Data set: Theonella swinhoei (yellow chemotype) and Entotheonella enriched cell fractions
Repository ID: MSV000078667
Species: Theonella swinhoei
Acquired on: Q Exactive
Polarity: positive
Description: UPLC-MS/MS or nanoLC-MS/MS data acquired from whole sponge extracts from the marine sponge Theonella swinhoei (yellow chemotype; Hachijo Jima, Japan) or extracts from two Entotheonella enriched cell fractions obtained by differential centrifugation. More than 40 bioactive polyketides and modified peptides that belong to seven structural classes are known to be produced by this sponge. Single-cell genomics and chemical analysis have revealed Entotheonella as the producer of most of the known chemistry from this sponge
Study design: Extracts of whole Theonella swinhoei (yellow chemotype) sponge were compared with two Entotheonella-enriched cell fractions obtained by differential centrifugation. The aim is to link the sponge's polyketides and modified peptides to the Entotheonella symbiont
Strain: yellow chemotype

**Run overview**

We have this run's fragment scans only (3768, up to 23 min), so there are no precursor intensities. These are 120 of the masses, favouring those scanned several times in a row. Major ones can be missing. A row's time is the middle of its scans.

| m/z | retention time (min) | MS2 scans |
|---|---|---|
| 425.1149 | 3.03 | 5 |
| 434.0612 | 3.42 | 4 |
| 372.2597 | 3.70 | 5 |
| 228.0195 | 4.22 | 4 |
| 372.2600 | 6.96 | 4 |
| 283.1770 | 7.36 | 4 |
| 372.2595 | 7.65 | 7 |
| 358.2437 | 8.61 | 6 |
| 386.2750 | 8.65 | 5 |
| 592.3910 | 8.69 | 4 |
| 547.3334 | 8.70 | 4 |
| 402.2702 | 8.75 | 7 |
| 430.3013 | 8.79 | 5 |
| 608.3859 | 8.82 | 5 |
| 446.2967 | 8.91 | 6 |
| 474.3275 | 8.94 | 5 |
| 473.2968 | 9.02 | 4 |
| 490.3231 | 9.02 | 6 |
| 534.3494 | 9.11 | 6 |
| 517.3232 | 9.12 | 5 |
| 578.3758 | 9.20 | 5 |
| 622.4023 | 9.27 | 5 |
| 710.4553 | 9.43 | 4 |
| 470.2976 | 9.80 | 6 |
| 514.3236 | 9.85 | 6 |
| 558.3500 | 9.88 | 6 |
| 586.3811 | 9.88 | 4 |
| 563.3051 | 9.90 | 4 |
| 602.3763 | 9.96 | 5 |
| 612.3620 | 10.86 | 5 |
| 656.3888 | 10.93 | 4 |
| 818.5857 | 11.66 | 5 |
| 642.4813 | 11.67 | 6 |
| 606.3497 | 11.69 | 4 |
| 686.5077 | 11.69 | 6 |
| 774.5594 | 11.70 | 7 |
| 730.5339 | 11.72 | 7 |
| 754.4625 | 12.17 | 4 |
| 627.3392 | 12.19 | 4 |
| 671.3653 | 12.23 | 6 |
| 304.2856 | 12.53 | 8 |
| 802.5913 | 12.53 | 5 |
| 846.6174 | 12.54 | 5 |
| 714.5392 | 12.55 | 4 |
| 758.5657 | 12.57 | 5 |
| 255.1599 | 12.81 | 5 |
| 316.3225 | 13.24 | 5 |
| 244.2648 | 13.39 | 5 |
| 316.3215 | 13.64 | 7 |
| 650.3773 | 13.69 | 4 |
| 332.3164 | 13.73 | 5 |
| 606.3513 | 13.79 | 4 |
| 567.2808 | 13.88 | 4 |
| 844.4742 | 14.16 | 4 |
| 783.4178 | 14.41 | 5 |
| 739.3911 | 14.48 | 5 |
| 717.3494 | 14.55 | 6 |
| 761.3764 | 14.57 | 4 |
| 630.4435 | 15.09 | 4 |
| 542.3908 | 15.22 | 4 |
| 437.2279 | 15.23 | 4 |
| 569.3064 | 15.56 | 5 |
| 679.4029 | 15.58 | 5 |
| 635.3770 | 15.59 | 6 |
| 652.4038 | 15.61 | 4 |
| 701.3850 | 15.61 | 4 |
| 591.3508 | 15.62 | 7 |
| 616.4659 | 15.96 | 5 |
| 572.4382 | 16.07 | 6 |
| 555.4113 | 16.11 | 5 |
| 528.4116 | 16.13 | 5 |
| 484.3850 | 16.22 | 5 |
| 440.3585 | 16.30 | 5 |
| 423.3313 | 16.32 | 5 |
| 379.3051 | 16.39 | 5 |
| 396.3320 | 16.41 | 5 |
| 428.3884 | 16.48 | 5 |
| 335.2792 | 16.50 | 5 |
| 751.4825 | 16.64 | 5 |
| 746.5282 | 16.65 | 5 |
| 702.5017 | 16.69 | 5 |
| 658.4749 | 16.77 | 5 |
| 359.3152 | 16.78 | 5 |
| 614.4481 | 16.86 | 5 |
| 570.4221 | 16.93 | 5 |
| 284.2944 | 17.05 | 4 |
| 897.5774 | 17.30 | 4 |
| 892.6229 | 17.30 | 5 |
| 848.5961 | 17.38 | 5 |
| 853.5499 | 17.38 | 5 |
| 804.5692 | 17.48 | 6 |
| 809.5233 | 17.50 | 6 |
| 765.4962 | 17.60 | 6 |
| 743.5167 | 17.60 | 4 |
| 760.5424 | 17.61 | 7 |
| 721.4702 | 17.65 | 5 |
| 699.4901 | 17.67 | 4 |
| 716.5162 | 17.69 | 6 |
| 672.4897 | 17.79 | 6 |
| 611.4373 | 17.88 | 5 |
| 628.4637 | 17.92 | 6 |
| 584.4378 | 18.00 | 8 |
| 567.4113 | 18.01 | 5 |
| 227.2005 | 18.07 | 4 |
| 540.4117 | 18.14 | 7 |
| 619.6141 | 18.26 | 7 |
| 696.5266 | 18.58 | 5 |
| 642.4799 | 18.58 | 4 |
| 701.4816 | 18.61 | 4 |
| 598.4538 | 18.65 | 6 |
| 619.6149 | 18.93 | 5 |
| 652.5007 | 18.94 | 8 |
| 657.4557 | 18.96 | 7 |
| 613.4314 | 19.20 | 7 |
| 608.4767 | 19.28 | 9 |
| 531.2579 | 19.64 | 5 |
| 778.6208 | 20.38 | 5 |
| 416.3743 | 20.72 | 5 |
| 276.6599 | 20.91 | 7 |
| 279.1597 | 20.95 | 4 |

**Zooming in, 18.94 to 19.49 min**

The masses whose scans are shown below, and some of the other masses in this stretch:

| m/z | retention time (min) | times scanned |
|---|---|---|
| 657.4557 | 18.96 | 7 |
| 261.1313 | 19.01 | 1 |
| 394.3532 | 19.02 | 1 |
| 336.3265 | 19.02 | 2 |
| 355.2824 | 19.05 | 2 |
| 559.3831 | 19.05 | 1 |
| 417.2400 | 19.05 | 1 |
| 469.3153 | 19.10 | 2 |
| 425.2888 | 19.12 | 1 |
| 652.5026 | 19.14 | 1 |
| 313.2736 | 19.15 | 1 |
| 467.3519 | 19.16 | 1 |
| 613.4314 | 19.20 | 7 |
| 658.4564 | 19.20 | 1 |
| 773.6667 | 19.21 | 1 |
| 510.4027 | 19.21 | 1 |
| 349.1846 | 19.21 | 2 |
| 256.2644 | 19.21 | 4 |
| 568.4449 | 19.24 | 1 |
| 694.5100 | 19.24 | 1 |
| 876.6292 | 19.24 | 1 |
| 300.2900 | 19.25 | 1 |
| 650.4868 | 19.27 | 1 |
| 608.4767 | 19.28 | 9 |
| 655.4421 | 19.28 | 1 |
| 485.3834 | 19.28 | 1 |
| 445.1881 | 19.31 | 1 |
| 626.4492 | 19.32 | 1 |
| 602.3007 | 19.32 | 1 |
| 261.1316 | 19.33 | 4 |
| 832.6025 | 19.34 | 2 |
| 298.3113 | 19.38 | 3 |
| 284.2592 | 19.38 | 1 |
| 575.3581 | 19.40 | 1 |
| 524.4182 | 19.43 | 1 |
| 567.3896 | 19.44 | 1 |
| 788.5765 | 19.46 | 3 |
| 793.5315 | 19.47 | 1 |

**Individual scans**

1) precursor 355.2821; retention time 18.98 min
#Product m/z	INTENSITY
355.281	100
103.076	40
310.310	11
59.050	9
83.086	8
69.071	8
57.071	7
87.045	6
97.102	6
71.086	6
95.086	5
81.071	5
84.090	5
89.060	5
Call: Ion formula probably C19H40NaO4+. Another ion of the same compound would help confirm this.
Peak assignments: 355.281 precursor; 103.076 C5H11O2+; 97.102 C7H13+; 95.086 C7H11+; 87.045 C4H7O2+; 83.086 C6H11+; 81.071 C6H9+; 71.086 C5H11+; 69.071 C5H9+; 59.050 C3H7O+; 57.071 C4H9+

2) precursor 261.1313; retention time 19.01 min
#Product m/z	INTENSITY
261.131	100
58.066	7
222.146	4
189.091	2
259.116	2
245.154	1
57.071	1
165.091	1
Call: Small ions: 58.066 C3H8N+, 57.071 C4H9+.

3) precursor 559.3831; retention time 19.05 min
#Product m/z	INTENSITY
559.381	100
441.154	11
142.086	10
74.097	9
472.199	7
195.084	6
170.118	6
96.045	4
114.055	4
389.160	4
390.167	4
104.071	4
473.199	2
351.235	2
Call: Small ions: 114.055 C5H8NO2+, 104.071 C4H10NO2+, 96.045 C5H6NO+, 74.097 C4H12N+.

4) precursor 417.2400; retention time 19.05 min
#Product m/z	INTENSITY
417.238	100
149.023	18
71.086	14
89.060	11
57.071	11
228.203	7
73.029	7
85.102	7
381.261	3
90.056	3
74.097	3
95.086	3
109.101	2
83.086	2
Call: Small ions: 109.101 C8H13+, 95.086 C7H11+, 90.056 C3H8NO2+, 89.060 C4H9O2+, 85.102 C6H13+, 83.086 C6H11+, 74.097 C4H12N+, 73.029 C3H5O2+, 71.086 C5H11+, 57.071 C4H9+. Possible markers: 89.060 (polyethylene glycol unit). Tentative formulas, best first: C23H33N2O5+, score 0.14.

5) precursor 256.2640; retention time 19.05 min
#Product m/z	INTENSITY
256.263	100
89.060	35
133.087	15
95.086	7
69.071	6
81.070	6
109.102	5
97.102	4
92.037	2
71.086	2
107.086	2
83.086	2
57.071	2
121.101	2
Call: Ion formula C16H34NO+; adduct and structure open. A better scan would help confirm this.

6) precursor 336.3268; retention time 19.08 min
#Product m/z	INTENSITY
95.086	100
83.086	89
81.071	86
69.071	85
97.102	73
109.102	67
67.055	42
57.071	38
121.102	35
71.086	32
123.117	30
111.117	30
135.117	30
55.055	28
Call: Tentatively the lipid FA 22:2 amide (C22H41NO, [M+H]+).
Peak assignments: 135.117 C10H15+; 123.117 C9H15+; 121.102 C9H13+; 111.117 C8H15+; 109.102 C8H13+; 97.102 C7H13+; 95.086 C7H11+; 83.086 C6H11+; 81.071 C6H9+; 71.086 C5H11+; 69.071 C5H9+; 67.055 C5H7+; 57.071 C4H9+; 55.055 C4H7+

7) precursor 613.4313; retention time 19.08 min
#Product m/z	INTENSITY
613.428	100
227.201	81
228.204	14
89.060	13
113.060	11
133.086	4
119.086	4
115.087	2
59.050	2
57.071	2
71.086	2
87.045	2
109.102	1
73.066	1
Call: Tentatively CCCCCCCCCCCC(=O)OCCOCCOCCOCCOCCOCCOC(=O)CCCCCCC or a related isomer (C32H62O9, [M+Na]+). Another ion of the same compound would help confirm this.
Peak assignments: 613.428 precursor; 227.201 C14H27O2+; 119.086 C9H11+; 113.060 C6H9O2+

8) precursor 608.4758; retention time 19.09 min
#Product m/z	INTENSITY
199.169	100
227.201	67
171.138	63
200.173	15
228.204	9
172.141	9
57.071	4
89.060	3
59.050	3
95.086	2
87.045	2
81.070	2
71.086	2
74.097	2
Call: Comes out with scan 7, and the two masses fit one molecule, C32H62O9, as [M+Na]+ there and [M+NH4]+ here. Tentatively CCCCCCCCCCCC(=O)OCCOCCOCCOCCOCCOCCOC(=O)CCCCCCC or a related isomer (C32H62O9, [M+NH4]+).
Peak assignments: 227.201 C14H27O2+; 199.169 C12H23O2+; 171.138 C10H19O2+

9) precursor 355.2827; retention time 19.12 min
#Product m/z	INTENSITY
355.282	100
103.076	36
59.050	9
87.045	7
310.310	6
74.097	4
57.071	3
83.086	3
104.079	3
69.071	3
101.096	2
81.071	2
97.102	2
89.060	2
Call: Small ions: 103.076 C5H11O2+, 97.102 C7H13+, 89.060 C4H9O2+, 87.045 C4H7O2+, 83.086 C6H11+, 81.071 C6H9+, 74.097 C4H12N+, 69.071 C5H9+, 59.050 C3H7O+, 57.071 C4H9+.

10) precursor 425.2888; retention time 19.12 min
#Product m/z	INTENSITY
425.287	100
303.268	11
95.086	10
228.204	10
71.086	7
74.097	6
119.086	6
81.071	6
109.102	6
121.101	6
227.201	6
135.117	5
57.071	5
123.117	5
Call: Small ions: 135.117 C10H15+, 123.117 C9H15+, 121.101 C9H13+, 119.086 C9H11+, 109.102 C8H13+, 95.086 C7H11+, 81.071 C6H9+, 74.097 C4H12N+, 71.086 C5H11+, 57.071 C4H9+.

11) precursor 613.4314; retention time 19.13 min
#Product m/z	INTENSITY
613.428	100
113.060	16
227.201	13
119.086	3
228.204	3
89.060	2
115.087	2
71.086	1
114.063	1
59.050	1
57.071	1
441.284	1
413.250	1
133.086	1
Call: Tentatively CCCCCCCCCCCC(=O)OCCOCCOCCOCCOCCOCCOC(=O)CCCCCCC or a related isomer (C32H62O9, [M+Na]+). Another ion of the same compound would help confirm this.
Peak assignments: 613.428 precursor; 441.284 C22H42NaO7+; 227.201 C14H27O2+; 119.086 C9H11+; 113.060 C6H9O2+; 71.086 C5H11+; 59.050 C3H7O+; 57.071 C4H9+

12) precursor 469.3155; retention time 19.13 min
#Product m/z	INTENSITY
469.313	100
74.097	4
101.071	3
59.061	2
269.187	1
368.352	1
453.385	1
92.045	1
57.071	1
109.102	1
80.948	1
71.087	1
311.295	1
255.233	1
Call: Small ions: 109.102 C8H13+, 101.071 C4H9N2O+, 74.097 C4H12N+, 71.087 C5H11+, 59.061 C2H7N2+, 57.071 C4H9+.

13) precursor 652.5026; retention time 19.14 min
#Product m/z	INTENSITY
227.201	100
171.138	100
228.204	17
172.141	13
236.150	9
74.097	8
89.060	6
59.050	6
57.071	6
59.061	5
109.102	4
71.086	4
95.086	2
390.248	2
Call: Tentatively CCCCCCCCCCCC(=O)OCCOCCOCCOCCOCCOCCOCCOC(=O)CCCCCCC or a related isomer (C34H66O10, [M+NH4]+). Likely class: Fatty Acyls.
Peak assignments: 236.150 C10H22NO5+; 227.201 C14H27O2+; 171.138 C10H19O2+; 59.050 C3H7O+; 57.071 C4H9+

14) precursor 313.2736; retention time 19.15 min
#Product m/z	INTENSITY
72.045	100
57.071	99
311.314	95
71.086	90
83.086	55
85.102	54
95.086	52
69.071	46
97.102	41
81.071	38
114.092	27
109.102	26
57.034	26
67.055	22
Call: Ion formula C19H37O3+; adduct and structure open.
Peak assignments: 109.102 C8H13+; 97.102 C7H13+; 95.086 C7H11+; 85.102 C6H13+; 83.086 C6H11+; 81.071 C6H9+; 71.086 C5H11+; 69.071 C5H9+; 67.055 C5H7+; 57.071 C4H9+; 57.034 C3H5O+

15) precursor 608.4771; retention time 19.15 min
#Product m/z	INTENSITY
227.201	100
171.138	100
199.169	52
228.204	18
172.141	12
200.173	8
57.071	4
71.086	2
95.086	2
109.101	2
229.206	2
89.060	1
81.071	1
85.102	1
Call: Elutes with scan 7, and together they fit one molecule, C32H62O9, as [M+Na]+ there and [M+NH4]+ here. Tentatively CCCCCCCCCCCC(=O)OCCOCCOCCOCCOCCOCCOC(=O)CCCCCCC or a related isomer (C32H62O9, [M+NH4]+).
Peak assignments: 227.201 C14H27O2+; 199.169 C12H23O2+; 171.138 C10H19O2+; 57.071 C4H9+

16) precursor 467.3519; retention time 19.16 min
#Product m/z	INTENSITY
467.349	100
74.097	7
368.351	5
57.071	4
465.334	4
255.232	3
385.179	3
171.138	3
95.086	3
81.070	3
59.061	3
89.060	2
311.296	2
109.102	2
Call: Small ions: 109.102 C8H13+, 95.086 C7H11+, 89.060 C4H9O2+, 81.070 C6H9+, 74.097 C4H12N+, 59.061 C2H7N2+, 57.071 C4H9+. Possible markers: 89.060 (polyethylene glycol unit).

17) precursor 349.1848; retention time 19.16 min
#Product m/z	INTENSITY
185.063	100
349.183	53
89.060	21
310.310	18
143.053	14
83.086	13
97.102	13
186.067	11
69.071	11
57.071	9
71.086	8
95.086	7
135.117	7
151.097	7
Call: Small ions: 135.117 C10H15+, 97.102 C7H13+, 95.086 C7H11+, 89.060 C4H9O2+, 83.086 C6H11+, 71.086 C5H11+, 69.071 C5H9+, 57.071 C4H9+. Possible markers: 89.060 (polyethylene glycol unit).

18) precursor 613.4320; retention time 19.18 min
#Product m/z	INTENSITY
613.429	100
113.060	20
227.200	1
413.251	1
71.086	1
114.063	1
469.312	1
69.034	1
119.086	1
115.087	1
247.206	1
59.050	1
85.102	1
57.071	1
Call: Tentatively CCCCCCCCCCCC(=O)OCCOCCOCCOCCOCCOCCOC(=O)CCCCCCC or a related isomer (C32H62O9, [M+Na]+). Another ion of the same compound would help confirm this.
Peak assignments: 613.429 precursor; 413.251 C20H38NaO7+; 227.200 C14H27O2+; 119.086 C9H11+; 113.060 C6H9O2+; 71.086 C5H11+; 69.034 C4H5O+

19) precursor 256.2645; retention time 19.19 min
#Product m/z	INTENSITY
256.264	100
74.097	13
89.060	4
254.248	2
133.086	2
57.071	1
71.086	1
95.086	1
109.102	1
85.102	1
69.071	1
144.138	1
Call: C16H34NO+; most likely C16H33NO as [M+H]+. No structure assigned. Likely class: Fatty Acyls.
Peak assignments: 256.264 precursor; 144.138 C8H18NO+; 109.102 C8H13+; 95.086 C7H11+; 85.102 C6H13+; 74.097 C4H12N+; 71.086 C5H11+; 69.071 C5H9+; 57.071 C4H9+

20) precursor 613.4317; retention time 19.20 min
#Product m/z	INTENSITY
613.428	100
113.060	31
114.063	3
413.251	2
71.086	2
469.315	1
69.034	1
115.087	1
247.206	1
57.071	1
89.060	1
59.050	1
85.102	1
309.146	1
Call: Tentatively CCCCCCCCCCCC(=O)OCCOCCOCCOCCOCCOCCOC(=O)CCCCCCC or a related isomer (C32H62O9, [M+Na]+). Another ion of the same compound would help confirm this.
Peak assignments: 613.428 precursor; 469.315 C24H46NaO7+; 413.251 C20H38NaO7+; 113.060 C6H9O2+; 71.086 C5H11+; 69.034 C4H5O+

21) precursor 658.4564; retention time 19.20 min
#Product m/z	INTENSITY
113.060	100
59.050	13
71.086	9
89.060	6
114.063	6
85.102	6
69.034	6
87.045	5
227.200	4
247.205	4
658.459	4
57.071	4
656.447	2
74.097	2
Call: Small ions: 113.060 C6H9O2+, 89.060 C4H9O2+, 87.045 C4H7O2+, 85.102 C6H13+, 71.086 C5H11+, 69.034 C4H5O+, 59.050 C3H7O+.

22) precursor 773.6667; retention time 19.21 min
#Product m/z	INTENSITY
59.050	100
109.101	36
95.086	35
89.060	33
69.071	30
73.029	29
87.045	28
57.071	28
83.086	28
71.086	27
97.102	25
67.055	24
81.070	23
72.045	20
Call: Small ions: 109.101 C8H13+, 97.102 C7H13+, 95.086 C7H11+, 89.060 C4H9O2+, 87.045 C4H7O2+, 83.086 C6H11+, 81.070 C6H9+, 73.029 C3H5O2+, 72.045 C3H6NO+, 71.086 C5H11+, 69.071 C5H9+, 67.055 C5H7+, 59.050 C3H7O+, 57.071 C4H9+. Possible markers: 89.060 (polyethylene glycol unit).

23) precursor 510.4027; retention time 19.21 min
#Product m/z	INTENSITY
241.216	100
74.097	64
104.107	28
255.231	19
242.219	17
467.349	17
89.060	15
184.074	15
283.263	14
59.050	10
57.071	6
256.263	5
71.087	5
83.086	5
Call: Small ions: 104.107 C5H14NO+, 89.060 C4H9O2+, 74.097 C4H12N+, 59.050 C3H7O+, 57.071 C4H9+. Possible markers: 104.107 (choline), 89.060 (polyethylene glycol unit).

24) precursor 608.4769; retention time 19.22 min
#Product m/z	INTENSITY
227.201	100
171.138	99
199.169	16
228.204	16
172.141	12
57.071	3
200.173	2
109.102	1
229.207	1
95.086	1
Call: Comes out with scan 7, and together they fit one molecule, C32H62O9, as [M+Na]+ there and [M+NH4]+ here. [M+NH4]+ of C32H62O9; probably CCCCCCCCCCCC(=O)OCCOCCOCCOCCOCCOCCOC(=O)CCCCCCC or a near isomer. Likely class: Glycerolipids.
Peak assignments: 227.201 C14H27O2+; 199.169 C12H23O2+; 171.138 C10H19O2+

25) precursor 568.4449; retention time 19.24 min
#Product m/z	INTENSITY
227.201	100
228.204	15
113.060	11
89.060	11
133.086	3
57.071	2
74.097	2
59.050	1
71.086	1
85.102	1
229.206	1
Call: Tentatively CCCCCCCCCCCC(=O)OCCOCCOCCOCCOCCOCCOCCOC(C)C or a related isomer (C29H58O9, [M+NH4]+).
Ranked candidates for C29H58O9 [M+NH4]+: 34% CCCCCCCCCCCC(=O)OCCOCCOCCOCCOCCOCCOCCOC(C)C; 66% not listed
Peak assignments: 227.201 C14H27O2+; 113.060 C6H9O2+; 89.060 C4H9O2+

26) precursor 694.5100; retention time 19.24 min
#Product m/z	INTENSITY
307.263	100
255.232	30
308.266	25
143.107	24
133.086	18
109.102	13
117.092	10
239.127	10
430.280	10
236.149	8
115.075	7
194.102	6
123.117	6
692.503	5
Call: Small ions: 123.117 C9H15+, 117.092 C6H13O2+, 109.102 C8H13+.

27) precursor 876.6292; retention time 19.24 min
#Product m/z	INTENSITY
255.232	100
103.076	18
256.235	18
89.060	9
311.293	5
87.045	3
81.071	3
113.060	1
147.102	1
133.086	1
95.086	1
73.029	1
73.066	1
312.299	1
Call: Small ions: 103.076 C5H11O2+, 89.060 C4H9O2+.

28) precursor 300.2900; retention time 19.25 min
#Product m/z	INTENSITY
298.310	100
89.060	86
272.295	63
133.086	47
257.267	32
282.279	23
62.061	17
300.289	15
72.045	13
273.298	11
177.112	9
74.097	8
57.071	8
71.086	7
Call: Ion formula C18H38NO2+; adduct and structure open.
Ranked candidates for C18H37NO2 [M+H]+: 14% 3-dehydro-sphinganine, CCCCCCCCCCCCCCCC(=O)C(N)CO; 7% 3-hydroxy-N-pentadecylpropanamide, CCCCCCCCCCCCCCCNC(=O)CCO; 5% Palmitoylethanolamide, CCCCCCCCCCCCCCCC(=O)NCCO; 74% not listed
Peak assignments: 300.289 precursor; 282.279 C18H36NO+; 272.295 C17H38NO+; 74.097 C4H12N+; 72.045 C3H6NO+; 71.086 C5H11+; 62.061 C2H8NO+; 57.071 C4H9+

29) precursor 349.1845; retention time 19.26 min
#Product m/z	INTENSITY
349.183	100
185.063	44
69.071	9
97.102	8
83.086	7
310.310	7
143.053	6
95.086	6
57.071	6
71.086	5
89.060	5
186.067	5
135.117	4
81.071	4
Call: Small ions: 135.117 C10H15+, 97.102 C7H13+, 95.086 C7H11+, 89.060 C4H9O2+, 83.086 C6H11+, 81.071 C6H9+, 71.086 C5H11+, 69.071 C5H9+, 57.071 C4H9+.

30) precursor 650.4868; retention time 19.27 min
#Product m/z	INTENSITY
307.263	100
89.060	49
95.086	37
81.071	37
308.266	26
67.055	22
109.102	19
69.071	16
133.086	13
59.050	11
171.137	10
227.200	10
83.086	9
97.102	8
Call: C34H68NO10+; most likely C34H64O10 as [M+NH4]+. No structure assigned. Likely class: Fatty Acyls.
Ranked candidates for C34H64O10 [M+NH4]+: 19% CCCCCC=CCC=CCCCCCCCC(=O)OCCOCCOCCOCCOCCOCCOCCOCCO (in silico); 81% not listed
Peak assignments: 307.263 C20H35O2+; 227.200 C14H27O2+; 109.102 C8H13+; 97.102 C7H13+; 95.086 C7H11+; 83.086 C6H11+; 81.071 C6H9+; 69.071 C5H9+; 67.055 C5H7+; 59.050 C3H7O+

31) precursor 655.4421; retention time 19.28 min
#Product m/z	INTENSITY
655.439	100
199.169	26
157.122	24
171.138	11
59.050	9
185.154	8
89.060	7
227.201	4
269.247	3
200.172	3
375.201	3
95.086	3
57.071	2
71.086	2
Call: Appears at about the same time as scan 30, and the two masses fit one molecule, C34H64O10, as [M+NH4]+ there and [M+Na]+ here. So this ion is probably C34H64NaO10+.
Peak assignments: 655.439 precursor; 375.201 C16H32NaO8+; 227.201 C14H27O2+; 199.169 C12H23O2+; 185.154 C11H21O2+; 171.138 C10H19O2+; 157.122 C9H17O2+; 95.086 C7H11+; 71.086 C5H11+; 59.050 C3H7O+; 57.071 C4H9+

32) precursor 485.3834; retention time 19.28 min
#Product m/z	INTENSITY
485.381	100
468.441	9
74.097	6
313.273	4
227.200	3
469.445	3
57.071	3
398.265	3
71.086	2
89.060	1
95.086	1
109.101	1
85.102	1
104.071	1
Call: Small ions: 109.101 C8H13+, 104.071 C4H10NO2+, 95.086 C7H11+, 89.060 C4H9O2+, 85.102 C6H13+, 74.097 C4H12N+, 71.086 C5H11+, 57.071 C4H9+. Possible markers: 89.060 (polyethylene glycol unit).

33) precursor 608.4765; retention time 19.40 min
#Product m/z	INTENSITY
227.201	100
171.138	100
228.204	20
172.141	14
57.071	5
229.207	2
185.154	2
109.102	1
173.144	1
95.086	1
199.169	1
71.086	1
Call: This mass peaks at the same time as that of scan 7, and together they fit one molecule, C32H62O9, as [M+Na]+ there and [M+NH4]+ here. Tentatively CCCCCCCCCCCC(=O)OCCOCCOCCOCCOCCOCCOC(=O)CCCCCCC or a related isomer (C32H62O9, [M+NH4]+).
Peak assignments: 227.201 C14H27O2+; 171.138 C10H19O2+; 57.071 C4H9+

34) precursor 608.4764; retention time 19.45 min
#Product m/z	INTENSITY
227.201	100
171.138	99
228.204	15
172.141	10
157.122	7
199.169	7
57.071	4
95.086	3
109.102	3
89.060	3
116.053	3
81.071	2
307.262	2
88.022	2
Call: This mass peaks at the same time as that of scan 7, and together they fit one molecule, C32H62O9, as [M+Na]+ there and [M+NH4]+ here. Tentatively CCCCCCCCCCCC(=O)OCCOCCOCCOCCOCCOCCOC(=O)CCCCCCC or a related isomer (C32H62O9, [M+NH4]+).
Peak assignments: 227.201 C14H27O2+; 199.169 C12H23O2+; 171.138 C10H19O2+; 157.122 C9H17O2+

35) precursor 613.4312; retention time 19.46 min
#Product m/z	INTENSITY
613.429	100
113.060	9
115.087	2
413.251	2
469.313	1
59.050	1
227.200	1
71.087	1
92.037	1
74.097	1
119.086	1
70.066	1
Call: This mass peaks at the same time as that of scan 24, and together they fit one molecule, C32H62O9, as [M+NH4]+ there and [M+Na]+ here. Tentatively CCCCCCCCCCCC(=O)OCCOCCOCCOCCOCCOCCOC(=O)CCCCCCC or a related isomer (C32H62O9, [M+Na]+). Another ion of the same compound would help confirm this.
Peak assignments: 613.429 precursor; 469.313 C24H46NaO7+; 413.251 C20H38NaO7+; 227.200 C14H27O2+; 119.086 C9H11+; 113.060 C6H9O2+; 71.087 C5H11+; 59.050 C3H7O+

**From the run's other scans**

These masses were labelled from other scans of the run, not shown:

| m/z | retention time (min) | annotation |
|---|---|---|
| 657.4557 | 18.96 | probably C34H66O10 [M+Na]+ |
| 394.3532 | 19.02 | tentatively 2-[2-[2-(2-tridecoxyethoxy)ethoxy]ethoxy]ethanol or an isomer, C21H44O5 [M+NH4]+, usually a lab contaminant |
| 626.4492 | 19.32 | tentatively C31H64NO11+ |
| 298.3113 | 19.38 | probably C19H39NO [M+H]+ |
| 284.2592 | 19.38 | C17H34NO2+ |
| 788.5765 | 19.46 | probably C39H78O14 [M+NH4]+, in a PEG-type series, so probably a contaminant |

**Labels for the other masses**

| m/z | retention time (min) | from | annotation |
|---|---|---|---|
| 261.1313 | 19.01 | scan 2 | unknown |
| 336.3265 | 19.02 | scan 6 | tentatively FA 22:2 amide, C22H41NO [M+H]+, usually a lab contaminant |
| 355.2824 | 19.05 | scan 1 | tentatively C19H40NaO4+ |
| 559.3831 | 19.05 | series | probably an ethoxylated polymer, one of a series with steps of C2H4O |
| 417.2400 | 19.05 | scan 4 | unknown |
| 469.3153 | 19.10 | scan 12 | unknown |
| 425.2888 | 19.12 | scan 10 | unknown |
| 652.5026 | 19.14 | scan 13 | tentatively CCCCCCCCCCCC(=O)OCCOCCOCCOCCOCCOCCOCCOC(=O)CCCCCCC or an isomer, C34H66O10 [M+NH4]+, usually a lab contaminant |
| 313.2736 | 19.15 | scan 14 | C19H37O3+ |
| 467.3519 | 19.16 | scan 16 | unknown |
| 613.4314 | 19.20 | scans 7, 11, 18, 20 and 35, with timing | probably [M+Na]+ of the molecule that gives 608.4767 (C32H62O9), usually a lab contaminant |
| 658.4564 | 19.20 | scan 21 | unknown |
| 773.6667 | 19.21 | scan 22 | unknown |
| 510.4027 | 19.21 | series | probably an ethoxylated polymer, one of a series with steps of C2H4O |
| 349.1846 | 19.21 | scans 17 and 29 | unknown |
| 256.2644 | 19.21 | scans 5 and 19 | probably C16H33NO [M+H]+ |
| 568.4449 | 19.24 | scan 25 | tentatively CCCCCCCCCCCC(=O)OCCOCCOCCOCCOCCOCCOCCOC(C)C or an isomer, C29H58O9 [M+NH4]+, usually a lab contaminant |
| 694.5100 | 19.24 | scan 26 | unknown |
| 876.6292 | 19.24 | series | probably an ethoxylated polymer, one of a series with steps of C2H4O |
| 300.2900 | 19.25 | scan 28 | C18H38NO2+ |
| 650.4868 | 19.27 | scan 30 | probably C34H64O10 [M+NH4]+ |
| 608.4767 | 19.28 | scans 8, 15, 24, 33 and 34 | likely CCCCCCCCCCCC(=O)OCCOCCOCCOCCOCCOCCOC(=O)CCCCCCC or an isomer, C32H62O9 [M+NH4]+, usually a lab contaminant |
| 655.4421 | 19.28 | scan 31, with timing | probably [M+Na]+ of the molecule that gives 650.4868 (C34H64O10) |
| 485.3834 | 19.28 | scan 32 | unknown |
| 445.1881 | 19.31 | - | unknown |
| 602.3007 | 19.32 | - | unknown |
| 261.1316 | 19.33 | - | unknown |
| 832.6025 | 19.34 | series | probably an ethoxylated polymer, one of a series with steps of C2H4O |
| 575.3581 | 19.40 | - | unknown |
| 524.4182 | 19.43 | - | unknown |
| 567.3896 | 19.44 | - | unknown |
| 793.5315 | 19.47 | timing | probably [M+Na]+ of the molecule that gives 788.5765 (C39H78O14), in a PEG-type series, so probably a contaminant |

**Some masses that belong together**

- At 19.27 min, 2 masses probably come from one molecule, C34H64O10: 650.4868 [M+NH4]+ and 655.4421 [M+Na]+.
- At 19.28 min, 2 masses probably come from one molecule, likely CCCCCCCCCCCC(=O)OCCOCCOCCOCCOCCOCCOC(=O)CCCCCCC or an isomer (C32H62O9), usually a lab contaminant: 608.4767 [M+NH4]+ and 613.4314 [M+Na]+.
- At 19.46 min, 2 masses probably come from one molecule, C39H78O14, in a PEG-type series, so probably a contaminant: 788.5765 [M+NH4]+ and 793.5315 [M+Na]+.